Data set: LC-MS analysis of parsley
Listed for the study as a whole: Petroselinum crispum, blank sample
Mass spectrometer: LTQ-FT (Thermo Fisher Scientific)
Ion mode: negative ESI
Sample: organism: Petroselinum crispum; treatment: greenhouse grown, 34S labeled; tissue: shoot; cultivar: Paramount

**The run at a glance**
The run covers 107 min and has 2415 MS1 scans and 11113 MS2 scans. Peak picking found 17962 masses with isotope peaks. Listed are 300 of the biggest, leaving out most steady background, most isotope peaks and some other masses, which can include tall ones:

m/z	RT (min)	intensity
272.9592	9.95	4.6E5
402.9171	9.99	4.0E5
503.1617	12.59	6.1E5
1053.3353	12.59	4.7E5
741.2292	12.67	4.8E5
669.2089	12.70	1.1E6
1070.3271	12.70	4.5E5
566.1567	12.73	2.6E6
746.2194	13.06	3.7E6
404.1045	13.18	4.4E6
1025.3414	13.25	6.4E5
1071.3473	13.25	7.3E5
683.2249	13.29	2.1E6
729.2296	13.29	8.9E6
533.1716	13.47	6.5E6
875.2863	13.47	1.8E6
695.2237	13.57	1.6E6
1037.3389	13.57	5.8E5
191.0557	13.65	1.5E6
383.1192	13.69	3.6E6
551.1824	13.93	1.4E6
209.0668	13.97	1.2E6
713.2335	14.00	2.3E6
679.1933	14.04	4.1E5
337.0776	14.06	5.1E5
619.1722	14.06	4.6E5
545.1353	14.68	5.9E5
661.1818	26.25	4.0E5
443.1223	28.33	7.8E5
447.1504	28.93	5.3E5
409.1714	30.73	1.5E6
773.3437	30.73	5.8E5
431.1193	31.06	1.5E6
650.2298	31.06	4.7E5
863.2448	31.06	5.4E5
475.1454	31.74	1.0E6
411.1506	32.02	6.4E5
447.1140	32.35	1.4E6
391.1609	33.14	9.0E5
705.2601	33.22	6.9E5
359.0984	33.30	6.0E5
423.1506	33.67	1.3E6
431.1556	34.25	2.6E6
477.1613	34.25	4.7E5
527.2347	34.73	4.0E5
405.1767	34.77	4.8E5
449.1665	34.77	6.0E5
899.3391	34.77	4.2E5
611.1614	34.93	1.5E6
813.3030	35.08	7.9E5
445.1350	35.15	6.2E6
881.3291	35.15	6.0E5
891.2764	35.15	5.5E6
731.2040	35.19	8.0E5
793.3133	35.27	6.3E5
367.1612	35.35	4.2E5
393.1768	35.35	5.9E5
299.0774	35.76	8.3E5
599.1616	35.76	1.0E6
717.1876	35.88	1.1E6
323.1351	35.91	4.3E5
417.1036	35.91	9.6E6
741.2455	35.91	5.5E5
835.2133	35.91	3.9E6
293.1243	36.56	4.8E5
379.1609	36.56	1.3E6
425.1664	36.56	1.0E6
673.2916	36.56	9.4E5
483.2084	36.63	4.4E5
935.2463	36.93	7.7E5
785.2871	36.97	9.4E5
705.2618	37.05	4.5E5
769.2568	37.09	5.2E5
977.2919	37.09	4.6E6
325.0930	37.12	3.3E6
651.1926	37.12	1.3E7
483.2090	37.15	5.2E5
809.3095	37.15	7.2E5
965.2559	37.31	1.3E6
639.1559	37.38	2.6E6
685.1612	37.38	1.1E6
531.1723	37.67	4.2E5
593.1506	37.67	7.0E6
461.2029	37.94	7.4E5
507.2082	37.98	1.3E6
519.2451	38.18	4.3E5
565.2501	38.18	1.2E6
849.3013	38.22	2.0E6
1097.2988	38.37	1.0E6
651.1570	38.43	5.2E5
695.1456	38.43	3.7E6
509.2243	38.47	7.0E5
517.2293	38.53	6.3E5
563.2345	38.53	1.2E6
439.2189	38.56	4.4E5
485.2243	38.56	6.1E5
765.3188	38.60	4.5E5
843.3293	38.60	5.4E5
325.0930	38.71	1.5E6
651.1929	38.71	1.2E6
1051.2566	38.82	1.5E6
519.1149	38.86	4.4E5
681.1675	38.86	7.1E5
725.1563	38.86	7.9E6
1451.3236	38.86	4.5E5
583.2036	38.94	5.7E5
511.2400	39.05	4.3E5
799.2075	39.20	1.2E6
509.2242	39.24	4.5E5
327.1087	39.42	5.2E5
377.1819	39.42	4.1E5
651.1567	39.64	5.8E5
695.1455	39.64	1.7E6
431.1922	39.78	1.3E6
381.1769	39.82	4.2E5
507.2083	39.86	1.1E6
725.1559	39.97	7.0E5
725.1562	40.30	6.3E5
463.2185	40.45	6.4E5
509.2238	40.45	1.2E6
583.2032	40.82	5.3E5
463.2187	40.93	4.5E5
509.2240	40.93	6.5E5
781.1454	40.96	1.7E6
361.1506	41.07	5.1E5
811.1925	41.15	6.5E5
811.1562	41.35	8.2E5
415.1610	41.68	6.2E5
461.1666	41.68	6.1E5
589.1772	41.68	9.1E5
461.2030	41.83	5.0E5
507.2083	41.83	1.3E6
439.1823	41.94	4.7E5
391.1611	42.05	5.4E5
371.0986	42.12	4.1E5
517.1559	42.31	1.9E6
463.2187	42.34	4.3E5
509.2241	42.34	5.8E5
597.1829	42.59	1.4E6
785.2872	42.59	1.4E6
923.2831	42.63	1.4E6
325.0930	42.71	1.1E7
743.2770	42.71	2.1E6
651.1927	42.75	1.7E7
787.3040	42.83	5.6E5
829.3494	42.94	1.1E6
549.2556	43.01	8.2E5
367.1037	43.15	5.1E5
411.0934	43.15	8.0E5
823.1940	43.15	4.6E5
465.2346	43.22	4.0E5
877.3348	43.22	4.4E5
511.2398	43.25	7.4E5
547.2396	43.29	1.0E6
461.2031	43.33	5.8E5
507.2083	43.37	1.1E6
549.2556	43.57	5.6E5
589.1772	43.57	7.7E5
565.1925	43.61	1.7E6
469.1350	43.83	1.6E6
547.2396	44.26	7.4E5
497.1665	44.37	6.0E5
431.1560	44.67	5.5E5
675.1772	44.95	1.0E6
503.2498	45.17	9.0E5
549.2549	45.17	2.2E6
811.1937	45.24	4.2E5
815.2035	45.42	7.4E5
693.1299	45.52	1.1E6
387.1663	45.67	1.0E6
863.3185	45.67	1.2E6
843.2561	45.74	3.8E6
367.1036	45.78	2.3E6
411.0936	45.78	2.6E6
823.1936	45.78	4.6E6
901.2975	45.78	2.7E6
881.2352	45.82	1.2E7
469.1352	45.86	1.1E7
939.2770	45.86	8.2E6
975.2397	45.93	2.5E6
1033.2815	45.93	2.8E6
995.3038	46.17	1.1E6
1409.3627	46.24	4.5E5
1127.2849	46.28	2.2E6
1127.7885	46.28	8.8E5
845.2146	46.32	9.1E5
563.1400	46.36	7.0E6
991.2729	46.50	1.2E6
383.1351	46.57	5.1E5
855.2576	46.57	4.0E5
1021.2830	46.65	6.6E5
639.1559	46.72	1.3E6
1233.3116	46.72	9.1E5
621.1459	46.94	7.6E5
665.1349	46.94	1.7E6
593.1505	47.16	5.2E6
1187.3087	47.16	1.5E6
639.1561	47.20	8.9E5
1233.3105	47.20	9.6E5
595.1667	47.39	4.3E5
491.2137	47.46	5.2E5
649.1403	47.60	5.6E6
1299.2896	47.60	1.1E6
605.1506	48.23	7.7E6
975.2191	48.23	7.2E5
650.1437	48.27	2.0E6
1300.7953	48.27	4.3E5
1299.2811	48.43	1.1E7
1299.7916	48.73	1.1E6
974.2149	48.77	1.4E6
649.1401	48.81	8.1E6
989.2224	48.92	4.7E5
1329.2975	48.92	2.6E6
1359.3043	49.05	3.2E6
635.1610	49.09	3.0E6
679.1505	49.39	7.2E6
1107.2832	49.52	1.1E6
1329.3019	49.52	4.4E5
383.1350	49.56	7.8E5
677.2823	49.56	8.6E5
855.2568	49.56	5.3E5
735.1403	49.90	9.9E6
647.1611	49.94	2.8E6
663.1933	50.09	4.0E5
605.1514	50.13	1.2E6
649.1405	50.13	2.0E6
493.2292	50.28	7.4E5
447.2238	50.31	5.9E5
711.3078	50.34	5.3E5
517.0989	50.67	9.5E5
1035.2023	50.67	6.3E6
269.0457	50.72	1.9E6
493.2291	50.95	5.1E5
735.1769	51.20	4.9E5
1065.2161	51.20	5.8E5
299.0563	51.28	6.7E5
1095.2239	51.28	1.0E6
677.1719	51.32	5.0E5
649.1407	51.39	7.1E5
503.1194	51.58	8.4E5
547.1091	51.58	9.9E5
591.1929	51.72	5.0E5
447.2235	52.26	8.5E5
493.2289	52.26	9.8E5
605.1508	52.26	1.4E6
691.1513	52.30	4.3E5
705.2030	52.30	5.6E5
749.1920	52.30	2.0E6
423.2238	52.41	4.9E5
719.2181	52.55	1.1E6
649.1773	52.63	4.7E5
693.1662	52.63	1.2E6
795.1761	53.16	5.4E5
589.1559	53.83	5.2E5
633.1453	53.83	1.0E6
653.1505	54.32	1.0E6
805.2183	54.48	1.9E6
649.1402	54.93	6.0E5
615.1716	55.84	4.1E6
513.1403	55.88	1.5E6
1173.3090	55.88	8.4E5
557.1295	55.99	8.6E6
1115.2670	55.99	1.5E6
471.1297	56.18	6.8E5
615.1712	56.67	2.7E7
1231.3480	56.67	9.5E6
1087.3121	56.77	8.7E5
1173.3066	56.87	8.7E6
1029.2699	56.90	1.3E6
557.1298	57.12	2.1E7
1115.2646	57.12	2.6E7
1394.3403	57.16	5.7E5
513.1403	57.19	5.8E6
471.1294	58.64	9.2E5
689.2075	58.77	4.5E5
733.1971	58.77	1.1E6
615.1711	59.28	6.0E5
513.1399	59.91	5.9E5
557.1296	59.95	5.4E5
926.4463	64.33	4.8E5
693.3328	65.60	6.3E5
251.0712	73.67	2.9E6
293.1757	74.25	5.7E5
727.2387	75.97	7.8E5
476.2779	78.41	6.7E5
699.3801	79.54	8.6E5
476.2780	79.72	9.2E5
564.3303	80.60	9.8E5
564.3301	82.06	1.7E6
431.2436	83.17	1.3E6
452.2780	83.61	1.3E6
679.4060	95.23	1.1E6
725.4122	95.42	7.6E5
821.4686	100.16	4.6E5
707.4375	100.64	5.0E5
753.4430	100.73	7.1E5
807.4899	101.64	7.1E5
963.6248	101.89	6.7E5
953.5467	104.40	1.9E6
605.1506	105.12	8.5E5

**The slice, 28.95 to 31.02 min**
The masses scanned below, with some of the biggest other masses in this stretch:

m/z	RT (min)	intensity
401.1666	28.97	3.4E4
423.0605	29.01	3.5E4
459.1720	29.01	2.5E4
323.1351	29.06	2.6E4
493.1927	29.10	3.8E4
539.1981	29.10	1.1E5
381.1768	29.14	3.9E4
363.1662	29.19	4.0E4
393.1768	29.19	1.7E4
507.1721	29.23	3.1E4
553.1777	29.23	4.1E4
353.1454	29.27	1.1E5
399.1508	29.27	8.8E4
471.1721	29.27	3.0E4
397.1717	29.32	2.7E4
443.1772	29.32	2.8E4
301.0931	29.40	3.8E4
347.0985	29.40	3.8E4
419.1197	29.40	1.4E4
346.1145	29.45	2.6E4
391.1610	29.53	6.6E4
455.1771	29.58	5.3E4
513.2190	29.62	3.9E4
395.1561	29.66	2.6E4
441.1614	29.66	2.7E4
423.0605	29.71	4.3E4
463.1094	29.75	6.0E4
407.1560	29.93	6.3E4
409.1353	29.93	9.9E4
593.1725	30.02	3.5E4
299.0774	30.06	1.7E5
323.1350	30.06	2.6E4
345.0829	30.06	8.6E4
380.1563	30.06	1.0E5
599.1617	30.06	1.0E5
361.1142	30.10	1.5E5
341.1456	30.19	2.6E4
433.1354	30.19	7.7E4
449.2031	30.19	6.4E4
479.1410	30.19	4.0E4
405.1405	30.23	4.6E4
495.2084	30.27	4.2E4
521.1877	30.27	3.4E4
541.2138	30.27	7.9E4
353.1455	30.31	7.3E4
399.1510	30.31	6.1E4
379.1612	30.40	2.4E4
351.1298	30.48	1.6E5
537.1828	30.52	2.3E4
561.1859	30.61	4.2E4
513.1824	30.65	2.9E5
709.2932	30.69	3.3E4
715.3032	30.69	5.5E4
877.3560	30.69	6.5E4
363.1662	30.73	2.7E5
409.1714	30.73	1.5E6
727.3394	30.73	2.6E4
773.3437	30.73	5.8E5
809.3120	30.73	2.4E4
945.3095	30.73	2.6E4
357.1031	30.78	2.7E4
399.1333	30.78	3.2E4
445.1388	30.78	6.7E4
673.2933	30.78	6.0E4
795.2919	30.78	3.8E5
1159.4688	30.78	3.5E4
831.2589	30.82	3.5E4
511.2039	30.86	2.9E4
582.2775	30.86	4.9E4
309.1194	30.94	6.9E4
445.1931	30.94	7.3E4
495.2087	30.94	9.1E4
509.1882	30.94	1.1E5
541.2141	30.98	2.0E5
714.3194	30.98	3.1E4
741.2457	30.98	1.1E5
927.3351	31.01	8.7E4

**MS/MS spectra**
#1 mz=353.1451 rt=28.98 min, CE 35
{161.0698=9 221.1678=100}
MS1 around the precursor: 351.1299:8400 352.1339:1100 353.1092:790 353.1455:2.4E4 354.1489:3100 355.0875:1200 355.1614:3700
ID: Tentative composition C14H25O10-. A better scan would help confirm this. Some main peaks are unassigned, so the spectrum may be mixed.

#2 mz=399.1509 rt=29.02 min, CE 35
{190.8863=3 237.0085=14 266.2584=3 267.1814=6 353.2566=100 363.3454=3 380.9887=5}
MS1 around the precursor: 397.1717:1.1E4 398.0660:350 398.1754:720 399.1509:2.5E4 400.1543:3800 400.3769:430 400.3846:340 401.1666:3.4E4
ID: Tentative composition C15H27O12-. This ion alone may not settle the call. Some main peaks are unassigned, so the spectrum may be mixed.

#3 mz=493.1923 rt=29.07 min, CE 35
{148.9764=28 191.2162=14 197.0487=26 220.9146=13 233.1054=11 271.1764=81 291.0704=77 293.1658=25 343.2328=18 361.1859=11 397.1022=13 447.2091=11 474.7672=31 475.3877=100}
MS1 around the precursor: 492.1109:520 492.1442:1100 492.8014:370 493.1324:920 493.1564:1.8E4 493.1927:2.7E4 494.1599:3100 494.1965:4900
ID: Tentative composition C21H33O13-. This ion alone may not settle the call. Some main peaks are unassigned, so the spectrum may be mixed.

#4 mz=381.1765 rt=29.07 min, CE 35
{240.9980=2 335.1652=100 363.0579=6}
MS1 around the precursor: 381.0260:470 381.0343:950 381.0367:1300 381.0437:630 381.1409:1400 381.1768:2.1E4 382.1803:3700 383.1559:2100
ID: Tentative composition C16H29O10-. Some main peaks are unassigned, so the spectrum may be mixed.

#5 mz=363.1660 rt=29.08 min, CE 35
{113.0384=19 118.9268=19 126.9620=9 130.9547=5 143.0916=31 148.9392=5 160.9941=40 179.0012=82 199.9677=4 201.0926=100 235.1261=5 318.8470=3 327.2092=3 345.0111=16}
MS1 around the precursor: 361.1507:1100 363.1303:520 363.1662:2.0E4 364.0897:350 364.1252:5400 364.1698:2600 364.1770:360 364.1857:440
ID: Tentative composition C16H27O9-. This ion alone may not settle the call.

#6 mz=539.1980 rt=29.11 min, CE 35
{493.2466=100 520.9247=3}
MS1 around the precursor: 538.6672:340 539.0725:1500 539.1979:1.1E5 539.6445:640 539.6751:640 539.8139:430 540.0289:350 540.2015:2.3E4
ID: Tentative composition C22H35O15-. A better scan would help confirm this. Some main peaks are unassigned, so the spectrum may be mixed.

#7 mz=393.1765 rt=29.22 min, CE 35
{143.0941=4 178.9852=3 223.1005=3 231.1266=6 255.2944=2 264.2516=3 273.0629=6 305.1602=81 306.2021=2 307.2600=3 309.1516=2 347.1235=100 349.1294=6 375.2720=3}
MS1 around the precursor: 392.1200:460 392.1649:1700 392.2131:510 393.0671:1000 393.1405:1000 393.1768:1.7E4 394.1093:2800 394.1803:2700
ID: Tentative composition C17H29O10-. A better scan would help confirm this. Some main peaks are unassigned, so the spectrum may be mixed.

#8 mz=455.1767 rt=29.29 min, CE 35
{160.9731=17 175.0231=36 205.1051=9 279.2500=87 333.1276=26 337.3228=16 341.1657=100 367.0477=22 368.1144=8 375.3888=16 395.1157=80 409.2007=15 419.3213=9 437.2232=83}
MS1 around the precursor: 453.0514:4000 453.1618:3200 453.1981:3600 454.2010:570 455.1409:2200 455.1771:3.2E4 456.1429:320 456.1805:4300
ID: Tentative composition C18H31O13-. This ion alone may not settle the call. Some main peaks are unassigned, so the spectrum may be mixed.

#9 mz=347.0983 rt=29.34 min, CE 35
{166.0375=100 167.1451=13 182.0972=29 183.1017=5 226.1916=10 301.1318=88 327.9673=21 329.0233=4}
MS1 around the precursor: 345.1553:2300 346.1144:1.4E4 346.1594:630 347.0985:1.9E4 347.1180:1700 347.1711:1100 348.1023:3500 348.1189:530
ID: Tentative composition C14H19O10-. This ion alone may not settle the call. Some main peaks are unassigned, so the spectrum may be mixed.

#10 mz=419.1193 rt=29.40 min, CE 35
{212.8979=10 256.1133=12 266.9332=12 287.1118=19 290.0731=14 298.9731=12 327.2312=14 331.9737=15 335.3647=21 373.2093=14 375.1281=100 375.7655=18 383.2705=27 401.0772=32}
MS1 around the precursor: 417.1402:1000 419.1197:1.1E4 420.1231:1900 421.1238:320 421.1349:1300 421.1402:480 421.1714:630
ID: Tentative composition C17H23O12-. Some main peaks are unassigned, so the spectrum may be mixed.

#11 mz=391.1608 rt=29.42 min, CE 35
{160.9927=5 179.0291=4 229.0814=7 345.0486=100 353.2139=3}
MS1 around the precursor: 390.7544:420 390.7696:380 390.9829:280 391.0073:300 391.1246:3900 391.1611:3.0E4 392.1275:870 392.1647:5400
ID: Tentative composition C17H27O10-. This ion alone may not settle the call. Some main peaks are unassigned, so the spectrum may be mixed.

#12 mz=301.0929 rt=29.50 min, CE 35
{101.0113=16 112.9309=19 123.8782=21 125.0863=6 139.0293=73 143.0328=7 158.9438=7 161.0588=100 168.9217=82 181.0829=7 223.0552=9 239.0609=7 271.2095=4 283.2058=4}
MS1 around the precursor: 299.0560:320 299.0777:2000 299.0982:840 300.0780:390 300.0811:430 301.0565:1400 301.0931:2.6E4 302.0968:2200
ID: Tentative composition C13H17O8-. A better scan would help confirm this. Some main peaks are unassigned, so the spectrum may be mixed.

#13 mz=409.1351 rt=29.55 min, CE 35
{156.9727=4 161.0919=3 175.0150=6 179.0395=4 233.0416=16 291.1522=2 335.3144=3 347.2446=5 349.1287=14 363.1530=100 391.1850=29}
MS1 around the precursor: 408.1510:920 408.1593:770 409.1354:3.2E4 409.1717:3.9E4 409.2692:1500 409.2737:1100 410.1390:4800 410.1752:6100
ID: Tentative composition C16H25O12-. This ion alone may not settle the call. Some main peaks are unassigned, so the spectrum may be mixed. The spectrum may be mixed.

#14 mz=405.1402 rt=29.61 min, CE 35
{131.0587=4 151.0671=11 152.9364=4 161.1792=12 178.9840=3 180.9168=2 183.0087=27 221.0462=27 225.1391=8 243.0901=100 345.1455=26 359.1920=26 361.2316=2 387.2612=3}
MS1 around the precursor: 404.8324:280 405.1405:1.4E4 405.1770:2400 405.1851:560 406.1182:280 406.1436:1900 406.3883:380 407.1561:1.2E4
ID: Tentative composition C17H25O11-. Some main peaks are unassigned, so the spectrum may be mixed.

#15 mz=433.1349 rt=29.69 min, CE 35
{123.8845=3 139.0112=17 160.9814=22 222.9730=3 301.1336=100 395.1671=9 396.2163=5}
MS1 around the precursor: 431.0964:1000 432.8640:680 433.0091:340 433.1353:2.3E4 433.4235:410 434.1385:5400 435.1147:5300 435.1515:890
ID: The ion is C18H25O12-. A better scan would help confirm this. Some main peaks are unassigned, so the spectrum may be mixed.

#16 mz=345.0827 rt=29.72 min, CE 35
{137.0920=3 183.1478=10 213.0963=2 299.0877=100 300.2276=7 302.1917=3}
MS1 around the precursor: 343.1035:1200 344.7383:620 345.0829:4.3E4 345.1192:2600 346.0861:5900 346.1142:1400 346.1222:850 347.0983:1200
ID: Tentative composition C14H17O10-. This ion alone may not settle the call. Some main peaks are unassigned, so the spectrum may be mixed.

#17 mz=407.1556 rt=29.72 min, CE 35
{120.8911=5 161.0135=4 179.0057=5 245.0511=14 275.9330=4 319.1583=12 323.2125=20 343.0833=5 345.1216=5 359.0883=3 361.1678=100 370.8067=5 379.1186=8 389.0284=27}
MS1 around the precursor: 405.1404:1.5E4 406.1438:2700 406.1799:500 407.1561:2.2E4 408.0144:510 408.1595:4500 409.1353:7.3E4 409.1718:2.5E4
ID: Tentative formulas, best first: C21H28ClN2O2S- 0.12.

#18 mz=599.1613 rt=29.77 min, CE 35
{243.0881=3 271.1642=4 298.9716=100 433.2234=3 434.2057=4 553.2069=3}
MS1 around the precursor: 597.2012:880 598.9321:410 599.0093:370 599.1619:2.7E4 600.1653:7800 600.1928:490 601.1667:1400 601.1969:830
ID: Tentative composition C26H31O16-. A better scan would help confirm this.

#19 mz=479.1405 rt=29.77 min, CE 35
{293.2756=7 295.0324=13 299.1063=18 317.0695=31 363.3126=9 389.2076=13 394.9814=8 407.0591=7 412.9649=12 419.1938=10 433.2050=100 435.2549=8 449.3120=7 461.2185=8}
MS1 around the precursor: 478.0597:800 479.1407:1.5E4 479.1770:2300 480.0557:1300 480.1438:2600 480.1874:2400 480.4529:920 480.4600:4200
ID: Tentative composition C19H27O14-. This ion alone may not settle the call. Some main peaks are unassigned, so the spectrum may be mixed.

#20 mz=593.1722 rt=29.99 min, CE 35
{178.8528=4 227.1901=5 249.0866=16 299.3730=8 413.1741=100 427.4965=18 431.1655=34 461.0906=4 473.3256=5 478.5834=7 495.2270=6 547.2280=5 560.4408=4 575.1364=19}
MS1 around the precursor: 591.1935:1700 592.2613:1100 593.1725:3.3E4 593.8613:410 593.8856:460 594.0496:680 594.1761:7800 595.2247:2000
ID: Tentative formulas, best first: C32H28F3N2O4S- 0.24.

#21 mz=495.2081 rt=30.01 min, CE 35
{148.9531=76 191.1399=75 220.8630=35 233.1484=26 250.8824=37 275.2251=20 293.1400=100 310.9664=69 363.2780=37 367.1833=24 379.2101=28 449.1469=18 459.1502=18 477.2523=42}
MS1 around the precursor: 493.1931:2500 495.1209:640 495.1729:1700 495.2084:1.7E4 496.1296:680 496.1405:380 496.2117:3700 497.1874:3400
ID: Tentative composition C21H35O13-. This ion alone may not settle the call. Some main peaks are unassigned, so the spectrum may be mixed.

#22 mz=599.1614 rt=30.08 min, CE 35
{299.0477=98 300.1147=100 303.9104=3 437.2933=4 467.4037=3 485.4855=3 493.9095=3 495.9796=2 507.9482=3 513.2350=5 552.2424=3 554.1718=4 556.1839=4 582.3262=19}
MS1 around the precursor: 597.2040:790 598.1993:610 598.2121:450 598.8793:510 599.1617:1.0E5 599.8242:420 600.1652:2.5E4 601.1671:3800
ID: The ion is C26H31O16-. A better scan would help confirm this.

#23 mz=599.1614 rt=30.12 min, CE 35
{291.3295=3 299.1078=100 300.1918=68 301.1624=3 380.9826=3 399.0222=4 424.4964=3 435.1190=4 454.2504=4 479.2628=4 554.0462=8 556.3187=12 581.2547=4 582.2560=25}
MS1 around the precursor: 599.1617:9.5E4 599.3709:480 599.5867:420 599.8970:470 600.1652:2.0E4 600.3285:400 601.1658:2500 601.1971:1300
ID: The ion is C26H31O16-. A better scan would help confirm this.

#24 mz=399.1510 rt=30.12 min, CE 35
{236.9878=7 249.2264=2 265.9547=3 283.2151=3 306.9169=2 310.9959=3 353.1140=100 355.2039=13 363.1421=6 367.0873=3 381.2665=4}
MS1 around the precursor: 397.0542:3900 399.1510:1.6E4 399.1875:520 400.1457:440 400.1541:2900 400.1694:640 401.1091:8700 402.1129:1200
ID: The ion is C15H27O12-. A better scan would help confirm this. Some main peaks are unassigned, so the spectrum may be mixed.

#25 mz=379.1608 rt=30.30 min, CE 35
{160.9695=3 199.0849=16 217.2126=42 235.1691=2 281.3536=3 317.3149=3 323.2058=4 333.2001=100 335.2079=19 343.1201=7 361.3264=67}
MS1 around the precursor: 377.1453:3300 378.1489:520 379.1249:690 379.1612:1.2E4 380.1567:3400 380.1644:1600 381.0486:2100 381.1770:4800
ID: The ion is C16H27O10-. A better scan would help confirm this. Some main peaks are unassigned, so the spectrum may be mixed.

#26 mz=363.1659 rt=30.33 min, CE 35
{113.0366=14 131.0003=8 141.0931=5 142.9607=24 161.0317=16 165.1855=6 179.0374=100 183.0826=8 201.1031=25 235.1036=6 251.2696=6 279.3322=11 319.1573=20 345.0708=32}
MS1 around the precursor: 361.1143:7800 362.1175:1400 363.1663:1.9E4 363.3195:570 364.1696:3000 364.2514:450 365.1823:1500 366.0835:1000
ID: Tentative composition C16H27O9-. This ion alone may not settle the call. Some main peaks are unassigned, so the spectrum may be mixed.

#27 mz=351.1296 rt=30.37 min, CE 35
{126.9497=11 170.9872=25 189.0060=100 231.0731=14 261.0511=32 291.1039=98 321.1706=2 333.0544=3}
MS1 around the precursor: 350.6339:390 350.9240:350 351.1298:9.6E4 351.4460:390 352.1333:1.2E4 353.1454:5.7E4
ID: Tentative composition C14H23O10-. Some main peaks are unassigned, so the spectrum may be mixed.

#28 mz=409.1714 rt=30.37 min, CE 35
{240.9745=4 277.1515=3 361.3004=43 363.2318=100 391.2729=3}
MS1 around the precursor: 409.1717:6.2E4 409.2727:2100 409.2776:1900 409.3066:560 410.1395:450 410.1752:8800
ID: Elutes with scan 26, and together they fit one molecule, C16H28O9, as [M-H]- there and [M+HCOO]- here. That would make the ion C17H29O11-.

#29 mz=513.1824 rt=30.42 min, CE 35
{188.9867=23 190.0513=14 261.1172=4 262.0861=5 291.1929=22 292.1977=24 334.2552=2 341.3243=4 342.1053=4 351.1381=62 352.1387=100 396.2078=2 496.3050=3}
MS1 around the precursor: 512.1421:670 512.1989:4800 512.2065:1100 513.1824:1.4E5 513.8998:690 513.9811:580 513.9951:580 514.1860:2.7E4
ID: Tentative formulas, best first: C28H28F3N2O2S- 0.54. The first would be C28H29F3N2O2S as [M-H]-. Assuming C28H28F3N2O2S-: fragment formulas: 352.1387 C21H22NO2S-, 262.0861 C15H11F3N-.

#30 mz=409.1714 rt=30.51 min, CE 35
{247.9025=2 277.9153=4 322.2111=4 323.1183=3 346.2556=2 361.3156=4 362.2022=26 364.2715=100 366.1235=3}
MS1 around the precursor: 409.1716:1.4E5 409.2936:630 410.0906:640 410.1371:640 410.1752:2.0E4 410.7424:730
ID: Elutes with scan 26, and the two masses fit one molecule, C16H28O9, as [M-H]- there and [M+HCOO]- here. That would make the ion C17H29O11-.

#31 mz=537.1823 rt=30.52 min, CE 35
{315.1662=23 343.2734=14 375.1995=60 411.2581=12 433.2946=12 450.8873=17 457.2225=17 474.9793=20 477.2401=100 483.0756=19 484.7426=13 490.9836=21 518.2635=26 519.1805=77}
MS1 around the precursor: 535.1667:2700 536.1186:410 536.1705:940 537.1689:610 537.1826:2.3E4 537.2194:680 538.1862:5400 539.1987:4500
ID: Tentative composition C22H33O15-. Some main peaks are unassigned, so the spectrum may be mixed.

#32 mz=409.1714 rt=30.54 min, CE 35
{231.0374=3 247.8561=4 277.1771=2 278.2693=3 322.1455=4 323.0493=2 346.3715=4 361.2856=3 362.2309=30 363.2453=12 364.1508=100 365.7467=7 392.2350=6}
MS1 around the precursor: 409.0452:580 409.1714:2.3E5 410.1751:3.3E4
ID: This mass peaks at the same time as that of scan 26, and the two masses fit one molecule, C16H28O9, as [M-H]- there and [M+HCOO]- here. The ion is then C17H29O11-.

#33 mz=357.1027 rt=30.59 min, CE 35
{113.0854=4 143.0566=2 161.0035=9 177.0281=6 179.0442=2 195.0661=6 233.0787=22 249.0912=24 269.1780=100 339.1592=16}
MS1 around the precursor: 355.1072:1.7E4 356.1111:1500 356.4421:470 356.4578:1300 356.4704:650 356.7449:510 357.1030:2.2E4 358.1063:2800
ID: Tentative composition C17H17N4O3S-. Some main peaks are unassigned, so the spectrum may be mixed.

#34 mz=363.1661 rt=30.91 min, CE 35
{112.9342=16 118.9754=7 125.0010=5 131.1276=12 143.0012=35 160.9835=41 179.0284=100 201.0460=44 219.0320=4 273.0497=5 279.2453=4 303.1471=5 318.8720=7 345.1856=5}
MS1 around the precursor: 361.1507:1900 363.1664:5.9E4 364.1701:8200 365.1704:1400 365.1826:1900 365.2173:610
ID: Tentative composition C16H27O9-. This ion alone may not settle the call. Some main peaks are unassigned, so the spectrum may be mixed.

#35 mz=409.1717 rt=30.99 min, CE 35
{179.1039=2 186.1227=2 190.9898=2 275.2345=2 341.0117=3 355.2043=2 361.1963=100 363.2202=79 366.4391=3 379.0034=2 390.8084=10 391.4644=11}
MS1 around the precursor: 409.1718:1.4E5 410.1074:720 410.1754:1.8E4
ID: This mass peaks at the same time as that of scan 26, and together they fit one molecule, C16H28O9, as [M-H]- there and [M+HCOO]- here. That would make the ion C17H29O11-.

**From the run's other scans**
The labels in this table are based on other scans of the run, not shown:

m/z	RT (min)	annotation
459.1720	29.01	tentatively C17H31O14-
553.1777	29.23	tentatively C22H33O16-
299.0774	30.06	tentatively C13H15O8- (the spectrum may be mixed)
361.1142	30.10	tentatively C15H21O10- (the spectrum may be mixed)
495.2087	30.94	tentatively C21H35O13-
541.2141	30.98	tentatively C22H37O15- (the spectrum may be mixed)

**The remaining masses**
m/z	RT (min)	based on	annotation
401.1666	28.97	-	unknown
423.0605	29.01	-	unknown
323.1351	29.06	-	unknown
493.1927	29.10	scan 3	tentatively C21H33O13- (the spectrum may be mixed)
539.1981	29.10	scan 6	tentatively C22H35O15- (the spectrum may be mixed)
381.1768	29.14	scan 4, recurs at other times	tentatively C16H29O10- (the spectrum may be mixed) (perhaps background, or a peak's tail)
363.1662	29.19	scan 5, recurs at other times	tentatively C16H27O9- (perhaps background, or a peak's tail)
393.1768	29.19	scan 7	tentatively C17H29O10- (the spectrum may be mixed)
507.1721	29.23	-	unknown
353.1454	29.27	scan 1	tentatively C14H25O10- (the spectrum may be mixed)
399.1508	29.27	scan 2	tentatively C15H27O12- (the spectrum may be mixed)
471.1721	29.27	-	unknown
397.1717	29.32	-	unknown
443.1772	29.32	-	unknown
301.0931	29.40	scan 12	tentatively C13H17O8- (the spectrum may be mixed)
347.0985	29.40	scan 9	tentatively C14H19O10- (the spectrum may be mixed)
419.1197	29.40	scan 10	tentatively C17H23O12- (the spectrum may be mixed)
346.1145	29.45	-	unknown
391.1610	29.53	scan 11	tentatively C17H27O10- (the spectrum may be mixed)
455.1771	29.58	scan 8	tentatively C18H31O13- (the spectrum may be mixed), which with 395.1561 and 441.1614 fits [M+CH3COO]- of C16H28O11
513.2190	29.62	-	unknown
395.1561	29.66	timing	probably [M-H]- of the molecule that gives 455.1771 (tentatively C16H28O11)
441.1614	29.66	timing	probably [M+HCOO]- of the molecule that gives 455.1771 (tentatively C16H28O11)
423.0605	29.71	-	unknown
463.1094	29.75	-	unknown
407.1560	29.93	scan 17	unknown
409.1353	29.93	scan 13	tentatively C16H25O12- (the spectrum may be mixed)
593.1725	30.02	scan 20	unknown
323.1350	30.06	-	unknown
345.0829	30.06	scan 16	tentatively C14H17O10- (the spectrum may be mixed)
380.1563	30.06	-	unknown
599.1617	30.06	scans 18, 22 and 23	tentatively C26H31O16-
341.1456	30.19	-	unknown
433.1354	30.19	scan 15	probably C18H25O12- (the spectrum may be mixed)
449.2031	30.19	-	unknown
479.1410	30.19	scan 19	tentatively C19H27O14- (the spectrum may be mixed)
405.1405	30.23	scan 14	tentatively C17H25O11- (the spectrum may be mixed)
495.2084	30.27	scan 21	tentatively C21H35O13- (the spectrum may be mixed)
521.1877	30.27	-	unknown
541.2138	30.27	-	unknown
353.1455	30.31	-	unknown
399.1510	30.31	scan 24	probably C15H27O12- (the spectrum may be mixed)
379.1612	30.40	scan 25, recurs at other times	probably C16H27O10- (the spectrum may be mixed) (perhaps background, or a peak's tail)
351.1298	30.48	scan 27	tentatively C14H23O10- (the spectrum may be mixed)
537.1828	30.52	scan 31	tentatively C22H33O15- (the spectrum may be mixed)
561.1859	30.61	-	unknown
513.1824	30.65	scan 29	unknown
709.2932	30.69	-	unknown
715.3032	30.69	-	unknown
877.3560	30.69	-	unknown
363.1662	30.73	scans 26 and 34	tentatively C16H27O9- (the spectrum may be mixed), which with 409.1714 and 727.3394 fits [M-H]- of C16H28O9
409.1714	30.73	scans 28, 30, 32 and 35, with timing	probably [M+HCOO]- of the molecule that gives 363.1662 (tentatively C16H28O9)
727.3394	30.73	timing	probably [2M-H]- of the molecule that gives 363.1662 (tentatively C16H28O9)
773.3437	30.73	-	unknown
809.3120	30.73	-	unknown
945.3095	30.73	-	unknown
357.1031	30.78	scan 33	tentatively C17H17N4O3S- (the spectrum may be mixed)
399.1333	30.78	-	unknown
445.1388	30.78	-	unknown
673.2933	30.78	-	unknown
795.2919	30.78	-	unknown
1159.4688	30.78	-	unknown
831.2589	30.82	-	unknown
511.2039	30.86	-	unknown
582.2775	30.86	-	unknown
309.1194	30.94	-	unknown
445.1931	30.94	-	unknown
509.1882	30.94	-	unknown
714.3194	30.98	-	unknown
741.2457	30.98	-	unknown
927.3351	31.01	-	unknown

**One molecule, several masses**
- At 29.58 min, 3 masses probably come from one molecule, C16H28O11: 455.1771 [M+CH3COO]-, 395.1561 [M-H]- and 441.1614 [M+HCOO]-.
- At 30.73 min, 3 masses probably come from one molecule, C16H28O9: 363.1662 [M-H]-, 409.1714 [M+HCOO]- and 727.3394 [2M-H]-.